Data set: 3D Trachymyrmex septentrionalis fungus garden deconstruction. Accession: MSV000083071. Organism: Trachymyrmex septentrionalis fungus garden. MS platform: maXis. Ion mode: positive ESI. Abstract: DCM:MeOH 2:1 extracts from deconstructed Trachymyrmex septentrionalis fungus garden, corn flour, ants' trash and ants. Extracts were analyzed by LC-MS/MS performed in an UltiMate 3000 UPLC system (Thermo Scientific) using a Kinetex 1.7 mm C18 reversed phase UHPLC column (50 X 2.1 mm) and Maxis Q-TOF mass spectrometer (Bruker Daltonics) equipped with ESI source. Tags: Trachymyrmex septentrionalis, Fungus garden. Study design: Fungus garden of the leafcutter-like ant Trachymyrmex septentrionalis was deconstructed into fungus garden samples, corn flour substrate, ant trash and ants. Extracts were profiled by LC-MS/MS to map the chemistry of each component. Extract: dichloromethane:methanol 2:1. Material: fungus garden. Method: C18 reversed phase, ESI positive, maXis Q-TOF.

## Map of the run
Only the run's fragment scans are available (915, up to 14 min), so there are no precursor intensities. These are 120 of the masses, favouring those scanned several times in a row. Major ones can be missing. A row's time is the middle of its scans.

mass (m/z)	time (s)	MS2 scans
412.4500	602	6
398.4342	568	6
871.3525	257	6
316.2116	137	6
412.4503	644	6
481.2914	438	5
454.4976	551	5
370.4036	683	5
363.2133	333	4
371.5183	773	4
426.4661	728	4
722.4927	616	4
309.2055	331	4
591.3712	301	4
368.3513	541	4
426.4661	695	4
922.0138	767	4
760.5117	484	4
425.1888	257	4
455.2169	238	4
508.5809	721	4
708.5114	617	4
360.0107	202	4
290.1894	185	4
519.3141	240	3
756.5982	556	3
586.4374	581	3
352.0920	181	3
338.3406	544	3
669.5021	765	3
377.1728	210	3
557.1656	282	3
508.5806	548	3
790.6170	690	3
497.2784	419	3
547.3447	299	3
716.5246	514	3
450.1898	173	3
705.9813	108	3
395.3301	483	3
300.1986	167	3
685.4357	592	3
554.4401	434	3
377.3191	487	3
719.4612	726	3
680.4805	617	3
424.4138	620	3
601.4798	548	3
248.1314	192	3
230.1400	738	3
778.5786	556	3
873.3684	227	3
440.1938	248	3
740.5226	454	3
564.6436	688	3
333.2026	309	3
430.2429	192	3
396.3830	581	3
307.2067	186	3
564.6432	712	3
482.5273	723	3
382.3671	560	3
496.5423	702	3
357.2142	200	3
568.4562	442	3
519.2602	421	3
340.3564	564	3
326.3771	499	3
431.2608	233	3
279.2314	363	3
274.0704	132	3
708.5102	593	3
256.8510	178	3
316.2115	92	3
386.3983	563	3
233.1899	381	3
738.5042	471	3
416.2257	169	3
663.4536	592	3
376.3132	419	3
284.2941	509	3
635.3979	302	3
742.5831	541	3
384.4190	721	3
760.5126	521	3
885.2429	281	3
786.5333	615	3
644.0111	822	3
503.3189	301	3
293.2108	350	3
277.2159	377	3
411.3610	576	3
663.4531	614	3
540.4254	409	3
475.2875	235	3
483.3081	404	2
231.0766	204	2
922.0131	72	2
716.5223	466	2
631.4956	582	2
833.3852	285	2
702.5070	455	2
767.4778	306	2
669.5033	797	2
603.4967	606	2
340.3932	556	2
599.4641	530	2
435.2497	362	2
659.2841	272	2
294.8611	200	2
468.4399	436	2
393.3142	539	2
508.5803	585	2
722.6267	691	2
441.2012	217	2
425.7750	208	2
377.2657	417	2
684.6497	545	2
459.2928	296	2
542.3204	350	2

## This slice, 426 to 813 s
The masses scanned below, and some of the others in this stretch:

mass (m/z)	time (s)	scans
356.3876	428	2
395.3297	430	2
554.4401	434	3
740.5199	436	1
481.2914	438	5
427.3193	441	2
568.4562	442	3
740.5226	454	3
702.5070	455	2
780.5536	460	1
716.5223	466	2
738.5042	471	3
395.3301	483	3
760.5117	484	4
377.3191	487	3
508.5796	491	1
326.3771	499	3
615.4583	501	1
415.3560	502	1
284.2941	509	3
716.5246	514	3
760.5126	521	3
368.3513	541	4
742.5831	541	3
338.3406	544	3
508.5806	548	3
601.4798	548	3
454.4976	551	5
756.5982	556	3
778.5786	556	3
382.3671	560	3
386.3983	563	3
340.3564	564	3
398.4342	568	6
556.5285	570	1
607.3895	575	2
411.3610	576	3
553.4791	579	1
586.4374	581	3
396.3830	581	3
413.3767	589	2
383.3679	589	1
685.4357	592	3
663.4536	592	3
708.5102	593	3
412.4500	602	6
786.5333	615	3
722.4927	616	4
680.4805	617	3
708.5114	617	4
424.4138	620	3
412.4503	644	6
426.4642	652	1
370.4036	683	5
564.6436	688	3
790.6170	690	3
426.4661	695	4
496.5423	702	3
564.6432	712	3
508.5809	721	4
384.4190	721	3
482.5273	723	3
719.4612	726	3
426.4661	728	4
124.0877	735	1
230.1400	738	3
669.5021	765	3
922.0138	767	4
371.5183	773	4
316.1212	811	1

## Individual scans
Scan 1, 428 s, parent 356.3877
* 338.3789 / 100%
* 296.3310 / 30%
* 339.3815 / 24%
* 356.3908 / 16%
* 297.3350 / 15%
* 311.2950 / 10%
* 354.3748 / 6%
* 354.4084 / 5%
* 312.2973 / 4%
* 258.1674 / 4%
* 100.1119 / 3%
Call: Ion C23H50NO+, likely [M+H]+ of C23H49NO; structure open.
Assigned peaks:
296.3310 C20H42N+ (loss of C3H8O)
338.3789 C23H48N+ (loss of H2O)
356.3908 C23H50NO+ precursor

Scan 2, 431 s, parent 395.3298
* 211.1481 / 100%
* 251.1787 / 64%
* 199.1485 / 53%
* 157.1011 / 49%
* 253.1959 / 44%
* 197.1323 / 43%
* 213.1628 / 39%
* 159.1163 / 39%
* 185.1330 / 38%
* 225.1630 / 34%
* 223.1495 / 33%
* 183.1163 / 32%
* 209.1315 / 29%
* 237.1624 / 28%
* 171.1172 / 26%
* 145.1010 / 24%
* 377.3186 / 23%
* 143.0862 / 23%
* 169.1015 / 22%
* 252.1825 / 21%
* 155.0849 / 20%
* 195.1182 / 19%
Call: Ion formula C28H43O+; adduct and structure open.
Possible structures (probability):
Cerevisterol, CC(C)C(C)C=CC(C)C1CCC2C3=CC(O)C4(O)CC(O)CCC4(C)C3CCC21C as [M+H-2H2O]+ 16%
ergosta-5,7,22,24(28)-tetraen-3beta-ol, C=C(C=CC(C)C1CCC2C3=CC=C4CC(O)CCC4(C)C3CCC21C)C(C)C as [M+H]+ 14%
2beta,3beta,12alpha-trihydroxyergosta-7,22-diene, CC(C)C(C)C=CC(C)C1CCC2C3=CCC4CC(O)C(O)CC4(C)C3CC(O)C21C as [M+H-2H2O]+ 6%
other 64%
Assigned peaks:
143.0862 C11H11+
145.1010 C11H13+
157.1011 C12H13+
159.1163 C12H15+
169.1015 C13H13+
171.1172 C13H15+
183.1163 C14H15+
185.1330 C14H17+
195.1182 C15H15+
197.1323 C15H17+ (loss of C13H26O)
199.1485 C15H19+ (loss of C13H24O)
211.1481 C16H19+ (loss of C12H24O)
223.1495 C17H19+ (loss of C11H24O)
251.1787 C19H23+ (loss of C9H20O)
253.1959 C19H25+ (loss of C9H18O)

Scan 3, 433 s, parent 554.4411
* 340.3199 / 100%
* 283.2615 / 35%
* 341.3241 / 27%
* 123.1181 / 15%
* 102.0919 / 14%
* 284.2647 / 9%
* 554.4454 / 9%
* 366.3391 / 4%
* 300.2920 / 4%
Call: Ion formula C32H60NO6+; adduct and structure open.
Assigned peaks:
102.0919 C5H12NO+
123.1181 C9H15+
340.3199 C21H42NO2+
554.4454 C32H60NO6+ precursor

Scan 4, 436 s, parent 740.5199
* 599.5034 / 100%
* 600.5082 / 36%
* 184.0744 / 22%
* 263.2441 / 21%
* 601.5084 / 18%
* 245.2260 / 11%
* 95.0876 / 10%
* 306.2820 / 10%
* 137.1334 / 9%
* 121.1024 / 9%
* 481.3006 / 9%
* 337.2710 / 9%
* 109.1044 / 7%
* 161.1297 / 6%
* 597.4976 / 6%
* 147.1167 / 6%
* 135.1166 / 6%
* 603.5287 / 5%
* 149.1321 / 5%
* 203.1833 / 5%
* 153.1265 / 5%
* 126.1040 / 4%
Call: Ion formula C41H75NO8P+; adduct and structure open.
Assigned peaks:
121.1024 C9H13+
135.1166 C10H15+
137.1334 C10H17+
147.1167 C11H15+
149.1321 C11H17+
184.0744 C5H15NO4P+
245.2260 C18H29+
306.2820 C20H36NO+
599.5034 C39H67O4+ (loss of C2H8NO4P)

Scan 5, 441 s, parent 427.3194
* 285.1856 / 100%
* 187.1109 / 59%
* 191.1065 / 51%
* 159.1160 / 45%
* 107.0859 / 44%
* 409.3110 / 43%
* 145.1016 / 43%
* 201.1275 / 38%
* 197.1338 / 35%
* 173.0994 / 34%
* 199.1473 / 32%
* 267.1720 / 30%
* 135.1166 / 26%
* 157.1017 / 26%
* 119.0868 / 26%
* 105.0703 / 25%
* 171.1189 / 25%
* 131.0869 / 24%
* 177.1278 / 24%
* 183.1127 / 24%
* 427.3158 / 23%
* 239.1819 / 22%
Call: Ion formula C28H43O3+; adduct and structure open.
Assigned peaks:
105.0703 C8H9+
107.0859 C8H11+
119.0868 C9H11+
131.0869 C10H11+
135.1166 C10H15+
145.1016 C11H13+
157.1017 C12H13+
177.1278 C12H17O+
191.1065 C12H15O2+
197.1338 C15H17+
201.1275 C14H17O+
239.1819 C18H23+ (loss of C10H20O3)
285.1856 C19H25O2+ (loss of C9H18O)
409.3110 C28H41O2+ (loss of H2O)

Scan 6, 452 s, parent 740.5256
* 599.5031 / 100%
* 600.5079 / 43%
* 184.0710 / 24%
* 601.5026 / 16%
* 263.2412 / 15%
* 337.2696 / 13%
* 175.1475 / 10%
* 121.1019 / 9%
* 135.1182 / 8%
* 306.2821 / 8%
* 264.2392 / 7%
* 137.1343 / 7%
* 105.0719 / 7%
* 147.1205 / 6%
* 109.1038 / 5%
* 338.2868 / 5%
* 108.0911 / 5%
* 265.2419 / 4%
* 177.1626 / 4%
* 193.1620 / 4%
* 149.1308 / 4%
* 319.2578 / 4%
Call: Ion formula C41H75NO8P+; adduct and structure open. Likely class: Glycerophospholipids. A better scan would help confirm this.
Assigned peaks:
121.1019 C9H13+
135.1182 C10H15+
306.2821 C20H36NO+
338.2868 C24H36N+
599.5031 C39H67O4+ (loss of C2H8NO4P)

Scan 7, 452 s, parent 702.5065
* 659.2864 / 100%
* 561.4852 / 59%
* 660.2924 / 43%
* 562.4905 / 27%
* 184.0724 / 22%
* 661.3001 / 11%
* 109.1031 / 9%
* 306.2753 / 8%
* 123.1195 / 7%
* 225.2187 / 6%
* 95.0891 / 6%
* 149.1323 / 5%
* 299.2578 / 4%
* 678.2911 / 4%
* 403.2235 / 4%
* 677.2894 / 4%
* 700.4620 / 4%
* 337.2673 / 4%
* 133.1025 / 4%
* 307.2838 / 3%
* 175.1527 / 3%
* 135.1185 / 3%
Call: Ion formula C38H73NO8P+; adduct and structure open. A better scan would help confirm this. Much of the strong signal is not assigned to this ion.

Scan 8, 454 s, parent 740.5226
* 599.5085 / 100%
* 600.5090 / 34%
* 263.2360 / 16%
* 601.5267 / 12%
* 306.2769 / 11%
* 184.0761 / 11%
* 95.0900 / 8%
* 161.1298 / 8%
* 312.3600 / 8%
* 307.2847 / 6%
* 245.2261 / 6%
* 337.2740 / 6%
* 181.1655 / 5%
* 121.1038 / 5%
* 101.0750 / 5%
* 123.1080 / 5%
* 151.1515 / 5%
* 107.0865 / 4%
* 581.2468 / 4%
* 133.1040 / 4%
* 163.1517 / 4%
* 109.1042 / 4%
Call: Ion formula C41H75NO8P+; adduct and structure open.
Assigned peaks:
107.0865 C8H11+
184.0761 C12H10NO+
245.2261 C18H29+
337.2740 C21H37O3+
599.5085 C39H67O4+ (loss of C2H8NO4P)

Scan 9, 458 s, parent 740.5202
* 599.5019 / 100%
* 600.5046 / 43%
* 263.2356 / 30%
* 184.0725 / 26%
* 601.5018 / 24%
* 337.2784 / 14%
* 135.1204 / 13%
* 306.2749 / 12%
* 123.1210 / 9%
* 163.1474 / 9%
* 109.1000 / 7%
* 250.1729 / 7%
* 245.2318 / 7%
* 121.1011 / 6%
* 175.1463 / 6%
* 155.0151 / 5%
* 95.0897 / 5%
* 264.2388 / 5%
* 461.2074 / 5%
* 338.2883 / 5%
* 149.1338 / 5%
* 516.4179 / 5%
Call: Ion formula C41H75NO8P+; adduct and structure open.
Assigned peaks:
121.1011 C9H13+
149.1338 C11H17+
337.2784 C24H35N+•
516.4179 C29H59NO4P+
599.5019 C39H67O4+ (loss of C2H8NO4P)

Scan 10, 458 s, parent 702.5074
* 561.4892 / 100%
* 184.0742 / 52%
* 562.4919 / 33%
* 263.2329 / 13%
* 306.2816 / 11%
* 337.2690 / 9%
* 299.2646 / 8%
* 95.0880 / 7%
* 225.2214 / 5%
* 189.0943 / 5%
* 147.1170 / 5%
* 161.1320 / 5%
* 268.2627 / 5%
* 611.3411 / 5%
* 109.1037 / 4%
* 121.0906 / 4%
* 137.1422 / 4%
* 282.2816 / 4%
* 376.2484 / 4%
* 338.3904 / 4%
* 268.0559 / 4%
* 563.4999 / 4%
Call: Ion formula C38H73NO8P+; adduct and structure open.
Assigned peaks:
147.1170 C11H15+
161.1320 C12H17+
184.0742 C5H15NO4P+
225.2214 C15H29O+
268.2627 C17H34NO+
282.2816 C18H36NO+
306.2816 C20H36NO+
376.2484 C22H34NO4+
561.4892 C36H65O4+ (loss of C2H8NO4P)

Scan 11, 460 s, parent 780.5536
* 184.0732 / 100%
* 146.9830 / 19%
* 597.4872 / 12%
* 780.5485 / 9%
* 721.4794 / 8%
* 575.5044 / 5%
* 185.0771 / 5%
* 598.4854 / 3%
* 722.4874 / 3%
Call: Ion formula probably C42H80NNaO8P+. Likely class: Glycerophospholipids.
Assigned peaks:
146.9830 C2H5NaO4P+
721.4794 C39H71NaO8P+ (loss of C3H9N)
780.5485 C42H80NNaO8P+ precursor

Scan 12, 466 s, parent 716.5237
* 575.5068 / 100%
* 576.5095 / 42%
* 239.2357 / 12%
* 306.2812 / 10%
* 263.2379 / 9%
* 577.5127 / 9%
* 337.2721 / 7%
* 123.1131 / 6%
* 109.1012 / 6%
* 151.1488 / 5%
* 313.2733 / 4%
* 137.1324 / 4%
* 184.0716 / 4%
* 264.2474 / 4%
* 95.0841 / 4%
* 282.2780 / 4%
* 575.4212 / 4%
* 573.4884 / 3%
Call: Fragments are those of a phosphatidylethanolamine. Mass fits PE 34:2, C39H74NO8P, as [M+H]+. Sum composition; the individual chains are not resolved.
Assigned peaks:
109.1012 C8H13+
137.1324 C10H17+
151.1488 C11H19+
263.2379 C18H31O+
306.2812 C20H36NO+
313.2733 C19H37O3+
575.5068 C37H67O4+ (loss of C2H8NO4P)

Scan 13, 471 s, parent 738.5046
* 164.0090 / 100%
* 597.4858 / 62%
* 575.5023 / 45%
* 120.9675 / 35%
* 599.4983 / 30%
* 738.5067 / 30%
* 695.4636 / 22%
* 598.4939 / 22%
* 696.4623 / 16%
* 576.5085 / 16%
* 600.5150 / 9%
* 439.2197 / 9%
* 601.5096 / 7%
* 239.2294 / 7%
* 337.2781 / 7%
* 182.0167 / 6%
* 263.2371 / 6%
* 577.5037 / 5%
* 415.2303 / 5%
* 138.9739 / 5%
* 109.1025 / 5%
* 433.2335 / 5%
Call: Ion C39H74NNaO8P+, likely [M+Na]+ of C39H74NO8P; structure open.
Assigned peaks:
109.1025 C8H13+
164.0090 C2H8NNaO4P+
433.2335 C19H39NaO7P+
597.4858 C37H66NaO4+ (loss of C2H8NO4P)
695.4636 C37H69NaO8P+ (loss of C2H5N)
696.4623 C36H68NNaO8P+ (loss of C3H6)
738.5067 C39H74NNaO8P+ precursor

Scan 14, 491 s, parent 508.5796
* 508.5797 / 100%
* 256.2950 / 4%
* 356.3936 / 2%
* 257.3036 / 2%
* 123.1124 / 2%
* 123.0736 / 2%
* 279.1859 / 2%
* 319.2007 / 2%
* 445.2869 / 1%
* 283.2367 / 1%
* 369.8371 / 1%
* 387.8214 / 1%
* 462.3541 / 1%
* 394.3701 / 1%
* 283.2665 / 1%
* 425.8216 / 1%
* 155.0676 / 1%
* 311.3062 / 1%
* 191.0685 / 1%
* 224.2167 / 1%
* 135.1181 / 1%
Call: Ion formula probably C35H74N+. A better scan would help confirm this.

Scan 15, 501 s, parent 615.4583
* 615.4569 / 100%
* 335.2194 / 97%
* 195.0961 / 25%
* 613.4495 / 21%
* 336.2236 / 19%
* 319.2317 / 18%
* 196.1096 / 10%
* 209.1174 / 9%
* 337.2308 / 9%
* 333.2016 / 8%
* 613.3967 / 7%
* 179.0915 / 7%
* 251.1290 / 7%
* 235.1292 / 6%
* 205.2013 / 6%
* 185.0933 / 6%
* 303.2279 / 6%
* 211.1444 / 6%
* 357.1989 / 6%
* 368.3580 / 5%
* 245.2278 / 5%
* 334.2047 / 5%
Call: Ion formula probably C36H64NaO6+.
Assigned peaks:
179.0915 C7H15O5+
185.0933 C11H14NaO+
196.1096 C11H16O3+•
209.1174 C12H17O3+
245.2278 C18H29+
251.1290 C14H19O4+
335.2194 C18H32NaO4+

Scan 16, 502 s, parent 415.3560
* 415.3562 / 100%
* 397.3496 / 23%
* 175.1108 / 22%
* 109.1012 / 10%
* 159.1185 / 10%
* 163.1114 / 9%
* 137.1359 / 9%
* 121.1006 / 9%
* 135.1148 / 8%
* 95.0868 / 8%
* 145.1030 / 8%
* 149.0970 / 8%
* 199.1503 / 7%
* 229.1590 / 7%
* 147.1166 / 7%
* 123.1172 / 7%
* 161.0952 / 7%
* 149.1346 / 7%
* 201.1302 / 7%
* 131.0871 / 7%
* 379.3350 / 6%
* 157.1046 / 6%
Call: Ion C28H47O2+, likely [M+H]+ of C28H46O2; structure open.

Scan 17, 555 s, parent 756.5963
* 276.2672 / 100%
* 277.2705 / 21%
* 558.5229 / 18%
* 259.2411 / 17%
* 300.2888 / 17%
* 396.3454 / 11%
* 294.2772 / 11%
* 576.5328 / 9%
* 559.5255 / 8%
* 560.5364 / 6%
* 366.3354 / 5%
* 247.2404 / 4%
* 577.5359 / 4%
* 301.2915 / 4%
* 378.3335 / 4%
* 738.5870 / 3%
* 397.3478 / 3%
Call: Ion formula probably C43H82NO9+. This ion alone may not settle the call.

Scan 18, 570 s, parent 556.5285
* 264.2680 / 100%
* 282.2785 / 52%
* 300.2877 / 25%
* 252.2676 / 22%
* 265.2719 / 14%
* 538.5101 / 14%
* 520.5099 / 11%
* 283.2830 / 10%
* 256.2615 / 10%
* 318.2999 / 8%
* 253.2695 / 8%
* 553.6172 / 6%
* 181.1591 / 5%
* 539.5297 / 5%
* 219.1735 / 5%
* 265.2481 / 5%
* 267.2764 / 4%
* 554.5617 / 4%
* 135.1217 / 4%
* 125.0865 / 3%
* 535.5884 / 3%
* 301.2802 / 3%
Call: Tentatively the lipid Cer 34:0;O3 (C34H69NO4, [M+H]+). A better scan would help confirm this.
Assigned peaks:
181.1591 C12H21O+
264.2680 C18H34N+
282.2785 C18H36NO+
318.2999 C18H40NO3+
520.5099 C34H66NO2+ (loss of 2 H2O)

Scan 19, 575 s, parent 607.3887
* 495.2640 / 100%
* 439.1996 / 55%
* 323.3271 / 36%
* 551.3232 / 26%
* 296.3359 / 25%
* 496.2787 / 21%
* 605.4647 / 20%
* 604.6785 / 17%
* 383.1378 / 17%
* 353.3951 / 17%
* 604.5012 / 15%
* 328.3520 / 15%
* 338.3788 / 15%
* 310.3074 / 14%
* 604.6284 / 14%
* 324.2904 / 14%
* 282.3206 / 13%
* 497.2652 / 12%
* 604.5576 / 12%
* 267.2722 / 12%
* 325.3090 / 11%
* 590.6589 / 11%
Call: Ion formula probably C38H56O4P+. A better scan would help confirm this.

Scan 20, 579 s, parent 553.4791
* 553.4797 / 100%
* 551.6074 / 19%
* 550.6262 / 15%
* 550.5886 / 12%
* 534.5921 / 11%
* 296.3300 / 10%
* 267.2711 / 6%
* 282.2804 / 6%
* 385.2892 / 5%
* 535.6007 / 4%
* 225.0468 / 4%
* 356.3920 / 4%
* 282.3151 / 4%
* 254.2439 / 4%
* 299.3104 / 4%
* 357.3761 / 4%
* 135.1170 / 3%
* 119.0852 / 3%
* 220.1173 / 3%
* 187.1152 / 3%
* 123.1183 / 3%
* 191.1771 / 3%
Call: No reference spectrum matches. Formula: undetermined. Low-mass fragments fit 135.1170 C10H15+, 123.1183 C9H15+.

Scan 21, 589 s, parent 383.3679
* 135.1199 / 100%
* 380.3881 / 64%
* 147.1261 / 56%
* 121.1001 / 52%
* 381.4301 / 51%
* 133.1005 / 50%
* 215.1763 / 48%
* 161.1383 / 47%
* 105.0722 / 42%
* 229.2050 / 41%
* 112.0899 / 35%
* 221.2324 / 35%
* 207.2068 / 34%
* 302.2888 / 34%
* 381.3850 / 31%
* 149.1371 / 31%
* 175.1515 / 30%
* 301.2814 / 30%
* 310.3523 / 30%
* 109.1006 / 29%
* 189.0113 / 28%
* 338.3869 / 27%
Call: Ion formula probably C28H47+. A better scan would help confirm this.

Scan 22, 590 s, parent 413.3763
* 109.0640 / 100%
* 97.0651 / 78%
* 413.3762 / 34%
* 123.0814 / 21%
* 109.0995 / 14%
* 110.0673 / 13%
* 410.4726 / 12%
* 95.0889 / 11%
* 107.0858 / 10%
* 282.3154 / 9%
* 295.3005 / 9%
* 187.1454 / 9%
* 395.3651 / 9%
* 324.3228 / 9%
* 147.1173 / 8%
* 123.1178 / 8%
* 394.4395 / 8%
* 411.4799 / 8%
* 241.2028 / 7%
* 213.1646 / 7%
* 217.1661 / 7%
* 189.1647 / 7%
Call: Ion C29H49O+, likely [M+H]+ of C29H48O; structure open.

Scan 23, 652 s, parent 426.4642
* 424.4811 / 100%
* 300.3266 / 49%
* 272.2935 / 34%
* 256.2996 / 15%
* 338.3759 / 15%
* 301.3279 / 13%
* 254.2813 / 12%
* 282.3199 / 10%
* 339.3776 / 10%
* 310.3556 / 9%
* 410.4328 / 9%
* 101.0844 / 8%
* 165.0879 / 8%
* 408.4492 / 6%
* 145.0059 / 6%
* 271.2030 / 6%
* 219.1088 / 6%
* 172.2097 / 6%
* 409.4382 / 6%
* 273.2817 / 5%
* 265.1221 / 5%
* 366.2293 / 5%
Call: Ion formula probably C28H60NO+. A better scan would help confirm this.

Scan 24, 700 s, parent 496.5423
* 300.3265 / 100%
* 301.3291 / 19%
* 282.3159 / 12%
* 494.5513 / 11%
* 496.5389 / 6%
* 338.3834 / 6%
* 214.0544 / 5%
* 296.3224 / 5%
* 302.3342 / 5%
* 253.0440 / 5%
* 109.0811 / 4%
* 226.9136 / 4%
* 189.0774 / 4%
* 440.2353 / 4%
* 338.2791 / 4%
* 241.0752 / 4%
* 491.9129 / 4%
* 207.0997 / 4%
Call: Ion formula probably C33H70NO+. A better scan would help confirm this.
Assigned peaks:
282.3159 C19H40N+
300.3265 C19H42NO+ (loss of C14H28)

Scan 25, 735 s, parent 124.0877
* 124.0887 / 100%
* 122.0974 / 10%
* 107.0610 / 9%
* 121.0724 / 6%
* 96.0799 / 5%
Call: Ion formula C6H10N3+; adduct and structure open. A better scan would help confirm this.

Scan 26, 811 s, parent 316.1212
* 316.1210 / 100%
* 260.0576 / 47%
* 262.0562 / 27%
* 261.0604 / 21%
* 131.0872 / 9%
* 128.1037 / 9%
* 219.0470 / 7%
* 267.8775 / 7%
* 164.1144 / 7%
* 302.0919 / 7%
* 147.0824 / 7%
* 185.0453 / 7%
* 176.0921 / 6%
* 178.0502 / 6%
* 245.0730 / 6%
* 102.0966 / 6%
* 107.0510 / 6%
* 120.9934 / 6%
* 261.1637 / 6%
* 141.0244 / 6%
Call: Ion formula C17H19ClN3O+; adduct and structure open.

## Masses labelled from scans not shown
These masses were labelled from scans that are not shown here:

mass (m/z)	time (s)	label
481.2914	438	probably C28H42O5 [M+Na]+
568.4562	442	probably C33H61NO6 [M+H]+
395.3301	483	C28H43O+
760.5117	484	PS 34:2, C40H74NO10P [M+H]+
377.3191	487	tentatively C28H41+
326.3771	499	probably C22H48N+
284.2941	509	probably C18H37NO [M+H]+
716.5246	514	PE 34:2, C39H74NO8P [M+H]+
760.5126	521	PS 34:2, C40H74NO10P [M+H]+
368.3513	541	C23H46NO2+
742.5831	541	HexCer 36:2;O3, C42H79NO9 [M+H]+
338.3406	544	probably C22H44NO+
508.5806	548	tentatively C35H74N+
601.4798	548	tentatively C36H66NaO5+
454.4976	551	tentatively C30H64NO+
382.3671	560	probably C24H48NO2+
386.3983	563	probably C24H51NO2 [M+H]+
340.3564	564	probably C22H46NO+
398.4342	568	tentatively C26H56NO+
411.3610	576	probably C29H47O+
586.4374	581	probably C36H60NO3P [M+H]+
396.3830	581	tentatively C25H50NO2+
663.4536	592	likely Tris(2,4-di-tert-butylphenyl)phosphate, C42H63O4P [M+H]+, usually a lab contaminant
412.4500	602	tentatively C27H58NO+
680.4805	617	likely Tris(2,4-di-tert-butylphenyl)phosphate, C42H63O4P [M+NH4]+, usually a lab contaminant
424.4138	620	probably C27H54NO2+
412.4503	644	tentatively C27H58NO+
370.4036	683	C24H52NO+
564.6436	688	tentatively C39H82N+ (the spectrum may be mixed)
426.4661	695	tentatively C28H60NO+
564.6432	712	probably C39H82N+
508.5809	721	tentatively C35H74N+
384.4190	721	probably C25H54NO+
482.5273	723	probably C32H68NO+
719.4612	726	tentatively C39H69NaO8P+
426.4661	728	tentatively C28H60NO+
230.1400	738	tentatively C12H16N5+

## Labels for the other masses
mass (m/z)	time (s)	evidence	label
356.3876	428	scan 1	probably C23H49NO [M+H]+
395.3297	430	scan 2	C28H43O+
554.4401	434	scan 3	C32H60NO6+
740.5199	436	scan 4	C41H75NO8P+
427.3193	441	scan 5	C28H43O3+
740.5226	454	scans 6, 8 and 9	probably C41H75NO8P+
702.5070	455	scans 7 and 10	probably C38H73NO8P+ (the spectrum may be mixed)
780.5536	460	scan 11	tentatively C42H80NNaO8P+
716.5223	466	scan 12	PE 34:2, C39H74NO8P [M+H]+
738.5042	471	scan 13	probably C39H74NO8P [M+Na]+
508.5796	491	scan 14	tentatively C35H74N+
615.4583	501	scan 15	tentatively C36H64NaO6+
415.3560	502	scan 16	probably C28H46O2 [M+H]+
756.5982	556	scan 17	tentatively C43H82NO9+
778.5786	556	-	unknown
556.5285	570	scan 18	tentatively Cer 34:0;O3, C34H69NO4 [M+H]+
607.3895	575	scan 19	tentatively C38H56O4P+
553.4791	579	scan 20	unknown
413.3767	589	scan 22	probably C29H48O [M+H]+
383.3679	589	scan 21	tentatively C28H47+
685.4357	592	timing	probably [M+Na]+ of the molecule that gives 663.4536 (likely Tris(2,4-di-tert-butylphenyl)phosphate), usually a lab contaminant
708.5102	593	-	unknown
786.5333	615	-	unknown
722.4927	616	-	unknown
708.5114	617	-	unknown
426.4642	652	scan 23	tentatively C28H60NO+
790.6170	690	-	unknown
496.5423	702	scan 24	tentatively C33H70NO+
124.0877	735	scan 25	probably C6H10N3+
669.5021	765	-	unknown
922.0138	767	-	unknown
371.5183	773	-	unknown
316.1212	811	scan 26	probably C17H19ClN3O+

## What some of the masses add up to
- At 592 s, 2 masses probably come from one molecule, likely Tris(2,4-di-tert-butylphenyl)phosphate (C42H63O4P), usually a lab contaminant: 663.4536 [M+H]+ and 685.4357 [M+Na]+.